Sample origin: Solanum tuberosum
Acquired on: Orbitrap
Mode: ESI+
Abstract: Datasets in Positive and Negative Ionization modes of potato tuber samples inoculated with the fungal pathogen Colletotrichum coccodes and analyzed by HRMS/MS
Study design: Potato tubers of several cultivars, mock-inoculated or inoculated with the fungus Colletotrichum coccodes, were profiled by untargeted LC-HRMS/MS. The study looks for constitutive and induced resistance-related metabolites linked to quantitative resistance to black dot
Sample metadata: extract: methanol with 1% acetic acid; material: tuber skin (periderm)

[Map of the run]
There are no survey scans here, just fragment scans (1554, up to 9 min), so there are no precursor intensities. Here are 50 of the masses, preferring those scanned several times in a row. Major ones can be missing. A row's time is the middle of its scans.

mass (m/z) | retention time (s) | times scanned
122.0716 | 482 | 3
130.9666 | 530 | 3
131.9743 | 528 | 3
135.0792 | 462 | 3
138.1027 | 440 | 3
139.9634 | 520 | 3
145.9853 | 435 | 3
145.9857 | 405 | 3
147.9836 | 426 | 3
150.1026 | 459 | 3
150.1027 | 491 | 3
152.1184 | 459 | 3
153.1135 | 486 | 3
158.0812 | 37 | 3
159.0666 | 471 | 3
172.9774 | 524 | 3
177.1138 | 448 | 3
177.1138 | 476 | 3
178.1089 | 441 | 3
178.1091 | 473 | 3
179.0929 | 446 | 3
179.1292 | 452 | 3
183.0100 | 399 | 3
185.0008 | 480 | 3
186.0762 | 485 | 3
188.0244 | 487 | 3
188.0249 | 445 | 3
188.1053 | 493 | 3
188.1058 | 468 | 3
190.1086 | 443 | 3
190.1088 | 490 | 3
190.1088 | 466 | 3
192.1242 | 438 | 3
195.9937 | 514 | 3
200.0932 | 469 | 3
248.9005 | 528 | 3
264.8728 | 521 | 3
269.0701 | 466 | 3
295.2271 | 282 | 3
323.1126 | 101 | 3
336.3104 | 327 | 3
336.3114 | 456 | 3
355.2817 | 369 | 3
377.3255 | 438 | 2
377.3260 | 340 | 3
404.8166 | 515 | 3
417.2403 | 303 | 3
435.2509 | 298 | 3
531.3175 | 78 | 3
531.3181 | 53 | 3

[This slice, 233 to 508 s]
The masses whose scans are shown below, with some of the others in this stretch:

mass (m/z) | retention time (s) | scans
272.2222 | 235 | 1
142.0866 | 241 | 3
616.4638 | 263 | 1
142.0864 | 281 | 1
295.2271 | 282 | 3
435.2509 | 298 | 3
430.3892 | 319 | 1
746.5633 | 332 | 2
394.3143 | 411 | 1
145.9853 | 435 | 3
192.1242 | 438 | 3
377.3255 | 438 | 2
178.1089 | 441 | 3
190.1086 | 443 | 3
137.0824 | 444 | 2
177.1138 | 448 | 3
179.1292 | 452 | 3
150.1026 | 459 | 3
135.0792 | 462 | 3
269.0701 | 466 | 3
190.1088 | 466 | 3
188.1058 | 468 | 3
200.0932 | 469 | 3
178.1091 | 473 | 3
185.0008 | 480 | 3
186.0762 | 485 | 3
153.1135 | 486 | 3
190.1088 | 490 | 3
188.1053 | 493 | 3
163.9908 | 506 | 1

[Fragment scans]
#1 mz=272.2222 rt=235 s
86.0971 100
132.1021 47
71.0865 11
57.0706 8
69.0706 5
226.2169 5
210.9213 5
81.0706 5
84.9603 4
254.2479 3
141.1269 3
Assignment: Likely formula C15H29NO3 ([M+H]+, ion C15H30NO3+). Confidence 0.99.
Possible structures for C15H29NO3 [M+H]+ (probability): Leu-C9:0, CCCCCCCCC(=O)NC(CC(C)C)C(=O)O (in silico) (0.12); 4-methyl-2-(7-methyloctanoylamino)pentanoic acid, CC(C)CCCCCC(=O)NC(CC(C)C)C(=O)O (0.04); something else (0.84)
Peaks: m/z 57.0706 C4H9+; m/z 69.0706 C5H9+; m/z 71.0865 C5H11+; m/z 81.0706 C6H9+; m/z 86.0971 C5H12N+; m/z 132.1021 C6H14NO2+; m/z 226.2169 C14H28NO+ (CH2O2 lost)

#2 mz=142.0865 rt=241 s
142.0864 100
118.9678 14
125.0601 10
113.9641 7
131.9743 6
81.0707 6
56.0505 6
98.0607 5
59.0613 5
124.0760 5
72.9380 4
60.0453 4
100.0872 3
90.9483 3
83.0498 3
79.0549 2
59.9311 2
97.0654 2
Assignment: Ion formula C7H12NO2+; adduct and structure open. Confidence 0.96.
Possible structures (probability): Icofungipen, C=C1CC(N)C(C(=O)O)C1 as [M+H]+ (0.11); 8-azabicyclo[3.2.1]octane-1,2,7-triol, OC1CCC2CC(O)C1(O)N2 as [M+H-H2O]+ (0.09); something else (0.80)
Peaks: m/z 56.0505 C3H6N+ (C4H6O2 lost); m/z 60.0453 C2H6NO+ (C5H6O lost); m/z 79.0549 C6H7+ (CH5NO2 lost); m/z 81.0707 C6H9+ (CH3NO2 lost); m/z 83.0498 C5H7O+ (C2H5NO lost); m/z 97.0654 C6H9O+ (CH3NO lost); m/z 98.0607 C5H8NO+ (C2H4O lost); m/z 124.0760 C7H10NO+ (H2O lost); m/z 125.0601 C7H9O2+ (NH3 lost); m/z 142.0864 C7H12NO2+ precursor

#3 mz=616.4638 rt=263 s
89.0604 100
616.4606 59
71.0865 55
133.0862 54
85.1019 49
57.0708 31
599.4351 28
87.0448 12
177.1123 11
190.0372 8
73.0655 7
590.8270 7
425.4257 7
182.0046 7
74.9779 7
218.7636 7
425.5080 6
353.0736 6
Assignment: Likely formula C30H62O11 ([M+NH4]+, ion C30H66NO11+). Confidence 0.95. Likely class: Organooxygen compounds.
Possible structures for C30H62O11 [M+NH4]+ (probability): CCCCCCCCCCOCCOCCOCCOCCOCCOCCOCCOCCOCCOCCO (0.46); something else (0.54)
Peaks: m/z 57.0708 C4H9+; m/z 71.0865 C5H11+; m/z 73.0655 C4H9O+; m/z 85.1019 C6H13+; m/z 87.0448 C4H7O2+; m/z 89.0604 C4H9O2+; m/z 133.0862 C6H13O3+; m/z 177.1123 C8H17O4+; m/z 599.4351 C30H63O11+ (NH3 lost); m/z 616.4606 C30H66NO11+ precursor

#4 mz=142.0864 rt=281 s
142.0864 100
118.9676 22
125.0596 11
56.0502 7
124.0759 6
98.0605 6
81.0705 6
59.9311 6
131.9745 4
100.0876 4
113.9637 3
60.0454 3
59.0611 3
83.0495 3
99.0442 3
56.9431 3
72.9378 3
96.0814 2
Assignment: Best ion formula, uncertain: C7H12NO2+. The call may need more than this one scan. Confidence 0.62.
Possible structures (probability): Icofungipen, C=C1CC(N)C(C(=O)O)C1 as [M+H]+ (0.06); 8-azabicyclo[3.2.1]octane-1,2,7-triol, OC1CCC2CC(O)C1(O)N2 as [M+H-H2O]+ (0.05); something else (0.89)
Peaks: m/z 56.0502 C3H6N+ (C4H6O2 lost); m/z 60.0454 C2H6NO+ (C5H6O lost); m/z 81.0705 C6H9+ (CH3NO2 lost); m/z 83.0495 C5H7O+ (C2H5NO lost); m/z 96.0814 C6H10N+ (CH2O2 lost); m/z 98.0605 C5H8NO+ (C2H4O lost); m/z 99.0442 C5H7O2+ (C2H5N lost); m/z 124.0759 C7H10NO+ (H2O lost); m/z 125.0596 C7H9O2+ (NH3 lost); m/z 142.0864 C7H12NO2+ precursor

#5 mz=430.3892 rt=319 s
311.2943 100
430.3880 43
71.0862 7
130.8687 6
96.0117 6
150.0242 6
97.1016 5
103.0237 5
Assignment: Ion formula C25H52NO4+; adduct and structure open. Confidence 0.93.
Possible structures for C25H52NO4 [M]+ (probability): bis(2-hydroxyethyl)-methyl-(2-octadecanoyloxyethyl)azanium, CCCCCCCCCCCCCCCCCC(=O)OCC[N+](C)(CCO)CCO (0.36); something else (0.64)
Peaks: m/z 71.0862 C5H11+; m/z 97.1016 C7H13+; m/z 311.2943 C20H39O2+; m/z 430.3880 C25H52NO4+ precursor

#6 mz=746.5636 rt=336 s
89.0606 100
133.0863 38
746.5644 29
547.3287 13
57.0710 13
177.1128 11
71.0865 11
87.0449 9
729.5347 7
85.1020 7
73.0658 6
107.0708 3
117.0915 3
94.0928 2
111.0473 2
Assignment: Likely formula C37H76O13 ([M+NH4]+, ion C37H80NO13+). Confidence 0.95. Likely class: Organooxygen compounds.
Peaks: m/z 71.0865 C5H11+; m/z 73.0658 C4H9O+; m/z 85.1020 C6H13+; m/z 87.0449 C4H7O2+; m/z 89.0606 C4H9O2+; m/z 133.0863 C6H13O3+; m/z 177.1128 C8H17O4+; m/z 729.5347 C37H77O13+ (NH3 lost); m/z 746.5644 C37H80NO13+ precursor

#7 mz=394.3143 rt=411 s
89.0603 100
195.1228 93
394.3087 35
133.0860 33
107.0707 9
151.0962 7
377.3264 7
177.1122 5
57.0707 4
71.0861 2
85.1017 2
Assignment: Likely formula C20H40O6 ([M+NH4]+, ion C20H44NO6+). Confidence 0.91. Likely class: Carboxylic acids and derivatives.
Possible structures for C20H40O6 [M+NH4]+ (probability): CCCCCCCCCCCOCCOCCOCCOCCOC=O (in silico) (0.11); CCCCCCCCC=COCCOCCOCCOCCOCCO (in silico) (0.03); something else (0.86)
Peaks: m/z 57.0707 C4H9+; m/z 89.0603 C4H9O2+; m/z 107.0707 C4H11O3+; m/z 133.0860 C6H13O3+; m/z 151.0962 C6H15O4+; m/z 177.1122 C8H17O4+; m/z 195.1228 C8H19O5+

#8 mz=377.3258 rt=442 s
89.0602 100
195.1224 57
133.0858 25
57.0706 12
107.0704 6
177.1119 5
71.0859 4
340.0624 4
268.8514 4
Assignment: [M+H]+ of C21H44O5; a weak lead is 2-[2-[2-(2-tridecoxyethoxy)ethoxy]ethoxy]ethanol, CCCCCCCCCCCCCOCCOCCOCCOCCO or something close to it. Confidence 0.57. Likely class: Organooxygen compounds.
Peaks: m/z 57.0706 C4H9+; m/z 71.0859 C5H11+; m/z 107.0704 C4H11O3+; m/z 195.1224 C8H19O5+

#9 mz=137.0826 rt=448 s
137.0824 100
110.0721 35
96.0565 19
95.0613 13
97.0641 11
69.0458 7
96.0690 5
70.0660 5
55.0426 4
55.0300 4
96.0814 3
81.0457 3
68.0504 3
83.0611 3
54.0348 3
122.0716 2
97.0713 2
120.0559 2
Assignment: Ion formula C6H9N4+; adduct and structure open. Confidence 1.00.
Peaks: m/z 54.0348 C3H4N+ (C3H5N3 lost); m/z 55.0300 C2H3N2+ (C4H6N2 lost); m/z 68.0504 C4H6N+ (C2H3N3 lost); m/z 69.0458 C3H5N2+ (C3H4N2 lost); m/z 70.0660 C4H8N+ (C2HN3 lost); m/z 81.0457 C4H5N2+ (C2H4N2 lost); m/z 83.0611 C4H7N2+ (C2H2N2 lost); m/z 95.0613 C5H7N2+ (CH2N2 lost); m/z 96.0565 C4H6N3+ (C2H3N lost); m/z 110.0721 C5H8N3+ (HCN lost); m/z 120.0559 C6H6N3+ (NH3 lost); m/z 137.0824 C6H9N4+ precursor

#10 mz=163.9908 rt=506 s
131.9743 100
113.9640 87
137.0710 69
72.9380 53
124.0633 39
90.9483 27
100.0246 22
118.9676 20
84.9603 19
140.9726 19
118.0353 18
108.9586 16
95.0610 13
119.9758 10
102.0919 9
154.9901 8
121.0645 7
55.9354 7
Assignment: Reads as inorganic or metal-containing ion. Confidence 0.80.

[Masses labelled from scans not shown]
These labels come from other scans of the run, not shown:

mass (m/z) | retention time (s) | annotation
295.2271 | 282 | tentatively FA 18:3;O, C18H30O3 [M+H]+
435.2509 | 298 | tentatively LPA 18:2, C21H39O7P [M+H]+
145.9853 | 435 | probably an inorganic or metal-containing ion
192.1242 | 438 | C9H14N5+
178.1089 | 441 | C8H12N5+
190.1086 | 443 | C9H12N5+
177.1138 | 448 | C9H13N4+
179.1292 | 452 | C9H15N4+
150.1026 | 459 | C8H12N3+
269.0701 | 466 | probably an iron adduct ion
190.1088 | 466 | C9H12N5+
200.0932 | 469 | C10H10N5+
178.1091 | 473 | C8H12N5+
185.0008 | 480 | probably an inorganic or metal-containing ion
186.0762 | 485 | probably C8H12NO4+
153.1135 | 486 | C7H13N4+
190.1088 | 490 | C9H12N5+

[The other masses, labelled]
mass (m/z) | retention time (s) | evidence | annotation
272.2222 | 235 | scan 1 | probably C15H29NO3 [M+H]+
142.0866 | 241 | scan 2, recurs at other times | C7H12NO2+ (perhaps background, or a peak's tail)
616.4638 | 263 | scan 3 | probably C30H62O11 [M+NH4]+
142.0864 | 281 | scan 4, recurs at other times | tentatively C7H12NO2+ (perhaps background, or a peak's tail)
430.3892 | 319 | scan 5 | C25H52NO4+
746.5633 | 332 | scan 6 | probably C37H76O13 [M+NH4]+
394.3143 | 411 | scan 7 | probably C20H40O6 [M+NH4]+
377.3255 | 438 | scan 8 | tentatively 2-[2-[2-(2-tridecoxyethoxy)ethoxy]ethoxy]ethanol or an isomer, C21H44O5 [M+H]+, usually a lab contaminant
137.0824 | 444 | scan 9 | C6H9N4+
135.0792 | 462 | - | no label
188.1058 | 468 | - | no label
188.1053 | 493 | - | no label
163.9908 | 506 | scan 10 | probably an inorganic or metal-containing ion